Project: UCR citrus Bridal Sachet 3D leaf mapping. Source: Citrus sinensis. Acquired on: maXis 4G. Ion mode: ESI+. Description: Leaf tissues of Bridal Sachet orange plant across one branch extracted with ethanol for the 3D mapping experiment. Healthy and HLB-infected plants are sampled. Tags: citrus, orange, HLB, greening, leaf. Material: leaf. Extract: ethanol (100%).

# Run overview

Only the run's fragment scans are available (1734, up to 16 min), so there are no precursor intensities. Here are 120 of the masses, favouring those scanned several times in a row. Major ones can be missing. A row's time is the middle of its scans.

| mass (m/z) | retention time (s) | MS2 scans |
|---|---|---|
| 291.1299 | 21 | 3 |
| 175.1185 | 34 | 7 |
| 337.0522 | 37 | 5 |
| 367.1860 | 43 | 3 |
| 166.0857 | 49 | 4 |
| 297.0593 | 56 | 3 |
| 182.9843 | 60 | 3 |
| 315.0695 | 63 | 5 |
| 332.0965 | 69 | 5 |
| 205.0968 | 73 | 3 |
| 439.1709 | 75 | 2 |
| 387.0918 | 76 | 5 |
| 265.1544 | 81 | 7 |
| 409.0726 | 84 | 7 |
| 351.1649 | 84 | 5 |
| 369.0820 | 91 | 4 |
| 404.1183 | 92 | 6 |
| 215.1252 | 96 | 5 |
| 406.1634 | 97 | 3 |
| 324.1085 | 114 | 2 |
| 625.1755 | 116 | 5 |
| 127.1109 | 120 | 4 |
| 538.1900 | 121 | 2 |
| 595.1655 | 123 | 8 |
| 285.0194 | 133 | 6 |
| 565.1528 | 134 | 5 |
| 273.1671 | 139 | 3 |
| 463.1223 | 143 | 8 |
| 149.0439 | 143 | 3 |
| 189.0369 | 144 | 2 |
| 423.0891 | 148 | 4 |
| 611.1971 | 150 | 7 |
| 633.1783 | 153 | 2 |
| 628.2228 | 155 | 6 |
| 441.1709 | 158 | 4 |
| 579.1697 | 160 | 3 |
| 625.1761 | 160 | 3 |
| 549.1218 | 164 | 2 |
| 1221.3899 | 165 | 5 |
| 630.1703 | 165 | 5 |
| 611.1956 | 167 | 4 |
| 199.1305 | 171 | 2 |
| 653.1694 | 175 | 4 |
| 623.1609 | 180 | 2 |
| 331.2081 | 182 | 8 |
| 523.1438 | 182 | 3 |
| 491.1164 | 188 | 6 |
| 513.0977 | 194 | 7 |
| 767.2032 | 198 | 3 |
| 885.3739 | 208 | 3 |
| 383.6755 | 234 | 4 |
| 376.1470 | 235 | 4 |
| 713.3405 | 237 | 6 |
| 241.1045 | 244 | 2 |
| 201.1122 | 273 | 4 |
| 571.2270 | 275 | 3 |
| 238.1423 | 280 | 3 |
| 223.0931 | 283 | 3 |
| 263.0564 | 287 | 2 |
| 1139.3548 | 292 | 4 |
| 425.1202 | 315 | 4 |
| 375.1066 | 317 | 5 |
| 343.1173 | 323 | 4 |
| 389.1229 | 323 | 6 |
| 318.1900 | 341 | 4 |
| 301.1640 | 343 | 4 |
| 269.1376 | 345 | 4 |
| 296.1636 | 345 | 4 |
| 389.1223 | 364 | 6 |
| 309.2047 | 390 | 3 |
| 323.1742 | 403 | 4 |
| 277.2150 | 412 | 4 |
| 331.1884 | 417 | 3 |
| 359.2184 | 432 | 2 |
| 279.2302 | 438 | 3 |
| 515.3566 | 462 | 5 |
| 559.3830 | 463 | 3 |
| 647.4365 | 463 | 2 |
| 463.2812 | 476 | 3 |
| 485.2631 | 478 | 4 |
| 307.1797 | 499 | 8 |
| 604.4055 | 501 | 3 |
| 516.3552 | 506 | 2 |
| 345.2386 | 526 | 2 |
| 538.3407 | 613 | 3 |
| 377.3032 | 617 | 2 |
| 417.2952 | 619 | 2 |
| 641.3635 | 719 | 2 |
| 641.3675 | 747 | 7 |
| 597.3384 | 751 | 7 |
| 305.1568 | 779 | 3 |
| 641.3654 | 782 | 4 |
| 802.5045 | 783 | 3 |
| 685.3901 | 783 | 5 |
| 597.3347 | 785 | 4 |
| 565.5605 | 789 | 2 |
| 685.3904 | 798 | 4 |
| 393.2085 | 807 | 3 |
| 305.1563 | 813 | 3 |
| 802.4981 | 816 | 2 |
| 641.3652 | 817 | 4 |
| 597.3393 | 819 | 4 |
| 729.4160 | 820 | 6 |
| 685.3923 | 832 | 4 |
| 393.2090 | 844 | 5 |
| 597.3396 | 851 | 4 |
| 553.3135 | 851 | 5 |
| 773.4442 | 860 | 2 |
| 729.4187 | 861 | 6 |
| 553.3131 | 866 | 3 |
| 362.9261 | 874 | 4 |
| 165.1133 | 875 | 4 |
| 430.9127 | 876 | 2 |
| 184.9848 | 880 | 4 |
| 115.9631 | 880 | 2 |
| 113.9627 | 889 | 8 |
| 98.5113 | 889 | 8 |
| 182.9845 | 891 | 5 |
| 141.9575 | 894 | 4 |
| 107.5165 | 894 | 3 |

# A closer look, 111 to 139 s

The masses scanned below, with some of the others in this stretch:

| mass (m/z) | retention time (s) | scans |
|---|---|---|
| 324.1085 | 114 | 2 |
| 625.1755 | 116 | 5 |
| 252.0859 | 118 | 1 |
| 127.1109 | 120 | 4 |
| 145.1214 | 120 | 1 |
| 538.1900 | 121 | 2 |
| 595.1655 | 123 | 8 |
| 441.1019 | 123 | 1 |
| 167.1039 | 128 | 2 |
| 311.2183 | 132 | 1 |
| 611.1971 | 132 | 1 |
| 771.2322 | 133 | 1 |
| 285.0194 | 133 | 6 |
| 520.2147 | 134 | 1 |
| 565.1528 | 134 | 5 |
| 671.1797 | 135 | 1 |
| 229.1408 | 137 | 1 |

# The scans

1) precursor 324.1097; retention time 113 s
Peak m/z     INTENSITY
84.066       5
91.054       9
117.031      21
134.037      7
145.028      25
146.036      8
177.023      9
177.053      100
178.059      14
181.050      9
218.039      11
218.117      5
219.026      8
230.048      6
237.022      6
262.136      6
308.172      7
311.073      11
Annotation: The ion is C15H18NO7+. This scan alone may not settle the call. (p = 0.97).
Fragment ions:
  219.026 C11H7O5+
  218.117 C13H16NO2+
  181.050 C9H9O4+
  177.053 C10H9O3+
  145.028 C9H5O2+
  91.054 C7H7+

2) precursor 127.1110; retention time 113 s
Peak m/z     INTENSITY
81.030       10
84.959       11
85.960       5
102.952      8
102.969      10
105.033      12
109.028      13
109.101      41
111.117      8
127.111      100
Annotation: Tentative composition C8H15O+.

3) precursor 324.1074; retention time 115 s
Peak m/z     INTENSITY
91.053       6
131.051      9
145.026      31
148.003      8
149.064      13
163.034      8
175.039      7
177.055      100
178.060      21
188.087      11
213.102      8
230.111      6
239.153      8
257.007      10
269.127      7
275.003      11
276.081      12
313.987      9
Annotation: The ion is C15H18NO7+. This scan alone may not settle the call. (p = 0.97).
Fragment ions:
  177.055 C10H9O3+
  175.039 C10H7O3+
  91.053 C7H7+

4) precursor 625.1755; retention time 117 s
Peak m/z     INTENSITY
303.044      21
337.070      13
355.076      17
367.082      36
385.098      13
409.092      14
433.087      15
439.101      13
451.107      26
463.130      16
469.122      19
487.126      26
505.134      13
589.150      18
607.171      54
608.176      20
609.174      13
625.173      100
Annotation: The ion is C28H33O16+. (p = 0.98).
Fragment ions:
  625.173 C28H33O16+ (precursor)
  589.150 C28H29O14+ (loss of 2 H2O)
  505.134 C24H25O12+
  451.107 C17H23O14+
  409.092 C15H21O13+
  385.098 C13H21O13+
  367.082 C20H15O7+
  337.070 C19H13O6+

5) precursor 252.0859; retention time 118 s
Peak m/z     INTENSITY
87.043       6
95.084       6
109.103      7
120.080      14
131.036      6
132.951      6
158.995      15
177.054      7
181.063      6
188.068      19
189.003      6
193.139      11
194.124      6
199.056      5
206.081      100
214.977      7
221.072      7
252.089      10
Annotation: Tentative composition C12H14NO5+. (p = 0.81).
Fragment ions:
  206.081 C11H12NO3+ (loss of CH2O2)
  177.054 C10H9O3+ (loss of C2H5NO2)
  120.080 C8H10N+
  95.084 C7H11+
  87.043 C4H7O2+

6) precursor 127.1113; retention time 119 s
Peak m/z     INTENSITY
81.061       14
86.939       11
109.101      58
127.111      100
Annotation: C8H15O+; most likely C8H14O as [M+H]+. No structure assigned. (p = 0.77).
Fragment ions:
  127.111 C8H15O+ (precursor)
  109.101 C8H13+ (loss of H2O)

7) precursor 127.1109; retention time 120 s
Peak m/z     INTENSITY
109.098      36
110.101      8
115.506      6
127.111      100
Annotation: The ion is C8H15O+. This scan alone may not settle the call.

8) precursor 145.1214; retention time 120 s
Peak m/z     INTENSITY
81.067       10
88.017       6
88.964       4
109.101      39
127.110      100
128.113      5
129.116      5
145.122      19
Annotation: C8H17O2+; most likely C8H16O2 as [M+H]+. No structure assigned. (p = 0.84).
Fragment ions:
  145.122 C8H17O2+ (precursor)
  127.110 C8H15O+ (loss of H2O)
  109.101 C8H13+ (loss of 2 H2O)
Structure candidates for C8H16O2 [M+H]+, most likely first:
  Tetrahydro-2,5-dimethyl-2H-pyranmethanol, CC1CCC(C)(CO)OC1 (0.13)
  none of these (0.87)

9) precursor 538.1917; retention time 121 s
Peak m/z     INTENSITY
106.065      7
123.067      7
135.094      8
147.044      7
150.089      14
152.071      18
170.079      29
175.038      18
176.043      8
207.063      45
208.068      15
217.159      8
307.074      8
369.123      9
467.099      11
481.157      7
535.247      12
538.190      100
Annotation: Tentative composition C25H32NO12+. This scan alone may not settle the call. (p = 0.85).
Fragment ions:
  538.190 C25H32NO12+ (precursor)
  217.159 C15H21O+
  207.063 C11H11O4+
  175.038 C10H7O3+
  170.079 C8H12NO3+
  152.071 C8H10NO2+
  147.044 C9H7O2+
  106.065 C7H8N+

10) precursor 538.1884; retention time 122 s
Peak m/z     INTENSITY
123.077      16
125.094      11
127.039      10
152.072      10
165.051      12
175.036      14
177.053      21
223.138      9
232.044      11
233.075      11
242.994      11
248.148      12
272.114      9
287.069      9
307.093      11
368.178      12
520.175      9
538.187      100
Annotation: Tentative composition C25H32NO12+. This scan alone may not settle the call.

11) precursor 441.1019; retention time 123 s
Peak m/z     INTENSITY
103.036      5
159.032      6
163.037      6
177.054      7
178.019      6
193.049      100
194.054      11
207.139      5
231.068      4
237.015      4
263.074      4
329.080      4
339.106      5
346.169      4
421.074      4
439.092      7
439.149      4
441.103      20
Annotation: Tentative composition C19H21O12+. (p = 0.58).
Fragment ions:
  441.103 C19H21O12+ (precursor)
  339.106 C16H19O8+
  193.049 C10H9O4+
  177.054 C10H9O3+
  163.037 C9H7O3+
Structure candidates for C19H20O12 [M+H]+, most likely first:
  Cc1cc(=O)c2c(O)cc(OC3OC(COC(=O)CC(=O)O)C(O)C(O)C3O)cc2o1 (in silico) (0.11)
  none of these (0.89)

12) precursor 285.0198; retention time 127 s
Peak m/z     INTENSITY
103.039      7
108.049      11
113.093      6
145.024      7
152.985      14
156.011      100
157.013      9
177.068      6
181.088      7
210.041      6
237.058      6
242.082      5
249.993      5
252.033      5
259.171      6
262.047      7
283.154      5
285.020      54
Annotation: [M+H]+ of C10H9ClN4O2S; best candidate, uncertain: Sulfaclozine, Nc1ccc(S(=O)(=O)Nc2cncc(Cl)n2)cc1. (p = 0.58). Likely class: Benzene and substituted derivatives.
Fragment ions:
  285.020 C10H10ClN4O2S+ (precursor)
  210.041 C9H9ClN3O+ (loss of CHNOS)
  156.011 C6H6NO2S+
Structure candidates for C10H9ClN4O2S [M+H]+, most likely first:
  Sulfaclozine, Nc1ccc(S(=O)(=O)Nc2cncc(Cl)n2)cc1 (0.58)
  Sulfachloropyridazine, Nc1ccc(S(=O)(=O)Nc2ccc(Cl)nn2)cc1 (0.27)
  none of these (0.15)

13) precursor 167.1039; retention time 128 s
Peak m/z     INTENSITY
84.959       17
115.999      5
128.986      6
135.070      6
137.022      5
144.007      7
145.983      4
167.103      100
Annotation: Tentative composition C6H11N6+. This scan alone may not settle the call.

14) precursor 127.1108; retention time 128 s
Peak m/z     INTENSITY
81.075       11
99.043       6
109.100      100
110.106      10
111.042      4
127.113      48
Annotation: C8H15O+; most likely C8H14O as [M+H]+. No structure assigned. (p = 0.72).
Fragment ions:
  109.100 C8H13+ (loss of H2O)

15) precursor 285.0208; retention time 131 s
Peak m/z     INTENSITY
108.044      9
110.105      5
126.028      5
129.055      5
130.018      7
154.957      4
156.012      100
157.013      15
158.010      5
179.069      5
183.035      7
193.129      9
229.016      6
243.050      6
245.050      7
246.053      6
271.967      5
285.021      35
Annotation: [M+H]+ of C10H9ClN4O2S; a weak lead is Sulfaclozine, Nc1ccc(S(=O)(=O)Nc2cncc(Cl)n2)cc1 or something close to it. (p = 0.60). Likely class: Benzene and substituted derivatives.
Fragment ions:
  285.021 C10H10ClN4O2S+ (precursor)
  158.010 C5H5ClN3O+
  156.012 C6H6NO2S+
  126.028 C4H4N3O2+
  108.044 C6H6NO+

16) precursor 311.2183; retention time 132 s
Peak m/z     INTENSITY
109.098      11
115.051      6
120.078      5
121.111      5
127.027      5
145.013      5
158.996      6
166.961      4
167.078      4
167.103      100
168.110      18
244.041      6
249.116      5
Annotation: Tentative composition C16H32NaO4+. (p = 0.84).
Fragment ions:
  167.103 C8H16NaO2+

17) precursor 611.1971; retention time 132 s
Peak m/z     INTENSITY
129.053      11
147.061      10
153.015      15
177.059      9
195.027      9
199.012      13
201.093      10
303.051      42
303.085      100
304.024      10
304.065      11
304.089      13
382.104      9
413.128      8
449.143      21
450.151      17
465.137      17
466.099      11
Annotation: [M+H]+ of C28H34O15; probably Hesperidin, COc1ccc(C2CC(=O)c3c(O)cc(OC4OC(COC5OC(C)C(O)C(O)C5O)C(O)C(O)C4O)cc3O2)cc1O or a near isomer. (p = 0.75). Likely class: Flavonoids.
Fragment ions:
  465.137 C22H25O11+
  449.143 C22H25O10+
  413.128 C15H25O13+
  303.085 C16H15O6+
  303.051 C15H11O7+
  195.027 C9H7O5+
  129.053 C6H9O3+

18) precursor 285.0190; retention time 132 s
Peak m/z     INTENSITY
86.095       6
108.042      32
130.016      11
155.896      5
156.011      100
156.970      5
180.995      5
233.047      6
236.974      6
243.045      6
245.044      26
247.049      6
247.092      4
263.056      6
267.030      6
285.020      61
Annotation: [M+H]+ of C10H9ClN4O2S; probably Sulfachloropyridazine, Nc1ccc(S(=O)(=O)Nc2ccc(Cl)nn2)cc1 or a near isomer. (p = 0.88). Likely class: Benzene and substituted derivatives.
Fragment ions:
  285.020 C10H10ClN4O2S+ (precursor)
  233.047 C10H9N4OS+ (loss of HClO)
  156.011 C6H6NO2S+
  130.016 C4H5ClN3+

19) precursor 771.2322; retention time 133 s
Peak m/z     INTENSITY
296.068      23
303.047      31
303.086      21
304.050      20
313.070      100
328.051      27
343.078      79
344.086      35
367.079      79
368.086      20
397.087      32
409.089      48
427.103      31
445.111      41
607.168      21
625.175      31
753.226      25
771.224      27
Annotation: [M+H]+ of C34H42O20; a weak lead is 7-O-[alpha-rhamnosyl-(1->2)-glucosyl]isoscoparin, COc1cc(-c2cc(=O)c3c(O)c(C4OC(CO)C(O)C(O)C4O)c(OC4OC(CO)C(O)C(O)C4OC4OC(C)C(O)C(O)C4O)cc3o2)ccc1O or something close to it. (p = 0.51).
Fragment ions:
  771.224 C34H43O20+ (precursor)
  753.226 C34H41O19+ (loss of H2O)
  625.175 C28H33O16+
  445.111 C22H21O10+
  409.089 C22H17O8+
  367.079 C20H15O7+
  343.078 C18H15O7+
  313.070 C17H13O6+
  303.086 C16H15O6+
  303.047 C15H11O7+
Structure candidates for C34H42O20 [M+H]+, most likely first:
  7-O-[alpha-rhamnosyl-(1->2)-glucosyl]isoscoparin, COc1cc(-c2cc(=O)c3c(O)c(C4OC(CO)C(O)C(O)C4O)c(OC4OC(CO)C(O)C(O)C4OC4OC(C)C(O)C(O)C4O)cc3o2)ccc1O (0.16)
  none of these (0.84)

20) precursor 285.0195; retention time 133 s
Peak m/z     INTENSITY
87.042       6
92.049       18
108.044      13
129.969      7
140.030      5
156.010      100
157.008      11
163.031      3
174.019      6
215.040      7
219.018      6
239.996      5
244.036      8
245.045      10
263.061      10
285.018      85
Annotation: Likely Sulfachloropyridazine, Nc1ccc(S(=O)(=O)Nc2ccc(Cl)nn2)cc1 (C10H9ClN4O2S, [M+H]+). (p = 0.73). Likely class: Benzene and substituted derivatives.
Fragment ions:
  285.018 C10H10ClN4O2S+ (precursor)
  156.010 C6H6NO2S+
  108.044 C6H6NO+
  92.049 C6H6N+
Structure candidates for C10H9ClN4O2S [M+H]+, most likely first:
  Sulfachloropyridazine, Nc1ccc(S(=O)(=O)Nc2ccc(Cl)nn2)cc1 (0.73)
  Sulfaclozine, Nc1ccc(S(=O)(=O)Nc2cncc(Cl)n2)cc1 (0.09)
  none of these (0.18)

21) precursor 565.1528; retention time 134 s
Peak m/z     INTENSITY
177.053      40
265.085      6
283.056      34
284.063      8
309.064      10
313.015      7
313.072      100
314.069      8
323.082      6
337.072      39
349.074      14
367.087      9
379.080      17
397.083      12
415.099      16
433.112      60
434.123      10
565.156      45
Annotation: [M+H]+ of C26H28O14; a weak lead is Isovitexin 2''-O-arabinoside, O=c1cc(-c2ccc(O)cc2)oc2cc(O)c(C3OC(CO)C(O)C(O)C3OC3OCC(O)C(O)C3O)c(O)c12 or something close to it. (p = 0.68).
Fragment ions:
  565.156 C26H29O14+ (precursor)
  433.112 C21H21O10+
  415.099 C21H19O9+
  367.087 C13H19O12+
  349.074 C13H17O11+
  323.082 C8H19O13+
  313.072 C17H13O6+
  313.015 C12H9O10+
  283.056 C16H11O5+
  265.085 C17H13O3+
  177.053 C10H9O3+

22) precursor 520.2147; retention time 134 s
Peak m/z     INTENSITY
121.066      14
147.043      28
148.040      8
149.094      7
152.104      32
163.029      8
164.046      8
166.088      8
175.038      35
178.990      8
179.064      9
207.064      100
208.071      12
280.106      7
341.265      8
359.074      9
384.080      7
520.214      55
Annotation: The ion is C26H34NO10+. (p = 0.97). Likely class: Cinnamic acids and derivatives. This scan alone may not settle the call.
Fragment ions:
  520.214 C26H34NO10+ (precursor)
  359.074 C18H15O8+
  207.064 C11H11O4+
  175.038 C10H7O3+
  149.094 C10H13O+
  148.040 C8H6NO2+
  147.043 C9H7O2+
  121.066 C8H9O+

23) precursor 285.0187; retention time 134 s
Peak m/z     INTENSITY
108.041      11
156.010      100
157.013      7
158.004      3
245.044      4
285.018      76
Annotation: [M+H]+ of C10H9ClN4O2S; best candidate, uncertain: Sulfachloropyridazine, Nc1ccc(S(=O)(=O)Nc2ccc(Cl)nn2)cc1. (p = 0.62).
Fragment ions:
  285.018 C10H10ClN4O2S+ (precursor)
  156.010 C6H6NO2S+
Structure candidates for C10H9ClN4O2S [M+H]+, most likely first:
  Sulfachloropyridazine, Nc1ccc(S(=O)(=O)Nc2ccc(Cl)nn2)cc1 (0.62)
  none of these (0.38)

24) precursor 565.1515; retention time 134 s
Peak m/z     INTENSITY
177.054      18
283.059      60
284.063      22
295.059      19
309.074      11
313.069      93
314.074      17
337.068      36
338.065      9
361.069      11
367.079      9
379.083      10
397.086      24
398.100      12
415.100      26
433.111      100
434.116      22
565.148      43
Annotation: C26H29O14+; most likely C26H28O14 as [M+H]+. No structure assigned. (p = 0.98). Likely class: Flavonoids.
Fragment ions:
  565.148 C26H29O14+ (precursor)
  433.111 C21H21O10+
  415.100 C21H19O9+
  379.083 C14H19O12+
  367.079 C20H15O7+
  337.068 C19H13O6+
  313.069 C17H13O6+
  309.074 C18H13O5+
  295.059 C17H11O5+
  283.059 C16H11O5+
  177.054 C10H9O3+
Structure candidates for C26H28O14 [M+H]+, most likely first:
  Isovitexin 2''-O-arabinoside, O=c1cc(-c2ccc(O)cc2)oc2cc(O)c(C3OC(CO)C(O)C(O)C3OC3OCC(O)C(O)C3O)c(O)c12 (0.10)
  O=c1cc(-c2ccc(O)cc2)oc2c(C3OC(CO)C(O)C(O)C3OC3OCC(O)C(O)C3O)c(O)cc(O)c12 (0.06)
  O=c1cc(-c2ccc(O)cc2)oc2c(C3OC(CO)C(O)C(O)C3OC3OC(CO)C(O)C3O)c(O)cc(O)c12 (0.04)
  none of these (0.80)

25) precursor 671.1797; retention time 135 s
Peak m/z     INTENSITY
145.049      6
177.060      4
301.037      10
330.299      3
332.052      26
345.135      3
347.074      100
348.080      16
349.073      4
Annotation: C29H35O18+; most likely C29H34O18 as [M+H]+. No structure assigned. (p = 0.93). Likely class: Flavonoids.
Fragment ions:
  347.074 C17H15O8+
  301.037 C8H13O12+
  145.049 C6H9O4+
Structure candidates for C29H34O18 [M+H]+, most likely first:
  COc1cc(-c2oc3cc(O)c(OC)c(O)c3c(=O)c2OC2OC(COC3OC(CO)C(O)C(O)C3O)C(O)C(O)C2O)ccc1O (0.08)
  Limocitrin 3-O-sophoroside, COc1cc(-c2oc3c(OC)c(O)cc(O)c3c(=O)c2OC2OC(CO)C(O)C(O)C2OC2OC(CO)C(O)C(O)C2O)ccc1O (0.03)
  COc1cc(-c2oc3c(OC)c(O)cc(O)c3c(=O)c2OC2OC(COC3OC(CO)C(O)C(O)C3O)C(O)C(O)C2O)ccc1O (in silico) (0.03)
  none of these (0.86)

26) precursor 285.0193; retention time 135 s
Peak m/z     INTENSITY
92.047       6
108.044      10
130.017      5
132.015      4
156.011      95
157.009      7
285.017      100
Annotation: Likely Sulfachloropyridazine, Nc1ccc(S(=O)(=O)Nc2ccc(Cl)nn2)cc1 (C10H9ClN4O2S, [M+H]+). (p = 0.87). Likely class: Benzene and substituted derivatives.
Fragment ions:
  285.017 C10H10ClN4O2S+ (precursor)
  156.011 C6H6NO2S+
  130.017 C4H5ClN3+
  108.044 C6H6NO+
Structure candidates for C10H9ClN4O2S [M+H]+, most likely first:
  Sulfachloropyridazine, Nc1ccc(S(=O)(=O)Nc2ccc(Cl)nn2)cc1 (0.87)
  Sulfaclozine, Nc1ccc(S(=O)(=O)Nc2cncc(Cl)n2)cc1 (0.04)
  none of these (0.09)

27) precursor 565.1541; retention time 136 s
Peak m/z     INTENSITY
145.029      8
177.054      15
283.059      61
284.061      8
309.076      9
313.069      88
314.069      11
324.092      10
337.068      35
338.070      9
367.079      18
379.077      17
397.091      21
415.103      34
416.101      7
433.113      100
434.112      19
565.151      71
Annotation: C26H29O14+; most likely C26H28O14 as [M+H]+. No structure assigned. (p = 0.98). Likely class: Flavonoids.
Fragment ions:
  565.151 C26H29O14+ (precursor)
  433.113 C21H21O10+
  397.091 C21H17O8+
  367.079 C20H15O7+
  337.068 C19H13O6+
  313.069 C17H13O6+
  309.076 C18H13O5+
  283.059 C16H11O5+
  177.054 C10H9O3+
  145.029 C9H5O2+
Structure candidates for C26H28O14 [M+H]+, most likely first:
  Isovitexin 2''-O-arabinoside, O=c1cc(-c2ccc(O)cc2)oc2cc(O)c(C3OC(CO)C(O)C(O)C3OC3OCC(O)C(O)C3O)c(O)c12 (0.10)
  O=c1cc(-c2ccc(O)cc2)oc2c(C3OC(CO)C(O)C(O)C3OC3OCC(O)C(O)C3O)c(O)cc(O)c12 (0.06)
  O=c1cc(-c2ccc(O)cc2)oc2c(C3OC(CO)C(O)C(O)C3OC3OC(CO)C(O)C3O)c(O)cc(O)c12 (0.04)
  none of these (0.80)

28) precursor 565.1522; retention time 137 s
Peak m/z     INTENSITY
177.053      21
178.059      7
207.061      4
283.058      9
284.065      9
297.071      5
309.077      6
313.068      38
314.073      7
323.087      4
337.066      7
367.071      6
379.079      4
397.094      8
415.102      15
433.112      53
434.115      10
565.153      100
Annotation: C26H29O14+; most likely C26H28O14 as [M+H]+. No structure assigned. (p = 0.96). Likely class: Flavonoids.
Fragment ions:
  565.153 C26H29O14+ (precursor)
  433.112 C21H21O10+
  415.102 C21H19O9+
  323.087 C19H15O5+
  313.068 C17H13O6+
  309.077 C18H13O5+
  283.058 C16H11O5+
  177.053 C10H9O3+
Structure candidates for C26H28O14 [M+H]+, most likely first:
  Isovitexin 2''-O-arabinoside, O=c1cc(-c2ccc(O)cc2)oc2cc(O)c(C3OC(CO)C(O)C(O)C3OC3OCC(O)C(O)C3O)c(O)c12 (0.10)
  O=c1cc(-c2ccc(O)cc2)oc2c(C3OC(CO)C(O)C(O)C3OC3OCC(O)C(O)C3O)c(O)cc(O)c12 (0.06)
  O=c1cc(-c2ccc(O)cc2)oc2c(C3OC(CO)C(O)C(O)C3OC3OC(CO)C(O)C3O)c(O)cc(O)c12 (0.04)
  none of these (0.80)

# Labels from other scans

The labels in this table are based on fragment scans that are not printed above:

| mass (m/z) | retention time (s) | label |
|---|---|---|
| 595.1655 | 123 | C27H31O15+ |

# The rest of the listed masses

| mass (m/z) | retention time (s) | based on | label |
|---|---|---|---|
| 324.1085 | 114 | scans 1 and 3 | probably C15H18NO7+ |
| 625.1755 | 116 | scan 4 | C28H33O16+ |
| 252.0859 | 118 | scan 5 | tentatively C12H14NO5+ |
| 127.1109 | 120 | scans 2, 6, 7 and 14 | probably C8H14O [M+H]+ |
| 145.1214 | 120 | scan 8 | probably C8H16O2 [M+H]+ |
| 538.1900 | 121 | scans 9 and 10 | tentatively C25H32NO12+ |
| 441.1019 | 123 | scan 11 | tentatively C19H21O12+ |
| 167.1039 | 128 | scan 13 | tentatively C6H11N6+ |
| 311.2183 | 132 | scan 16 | tentatively C16H32NaO4+ |
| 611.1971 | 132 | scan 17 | likely Hesperidin or an isomer, C28H34O15 [M+H]+ |
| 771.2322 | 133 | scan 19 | tentatively 7-O-[alpha-rhamnosyl-(1->2)-glucosyl]isoscoparin or an isomer, C34H42O20 [M+H]+ |
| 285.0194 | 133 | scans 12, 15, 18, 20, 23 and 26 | likely Sulfachloropyridazine or an isomer, C10H9ClN4O2S [M+H]+, often an added standard |
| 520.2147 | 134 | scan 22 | probably C26H34NO10+ |
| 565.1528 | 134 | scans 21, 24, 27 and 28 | tentatively Isovitexin 2''-O-arabinoside or an isomer, C26H28O14 [M+H]+ |
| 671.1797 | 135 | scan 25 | probably C29H34O18 [M+H]+ |
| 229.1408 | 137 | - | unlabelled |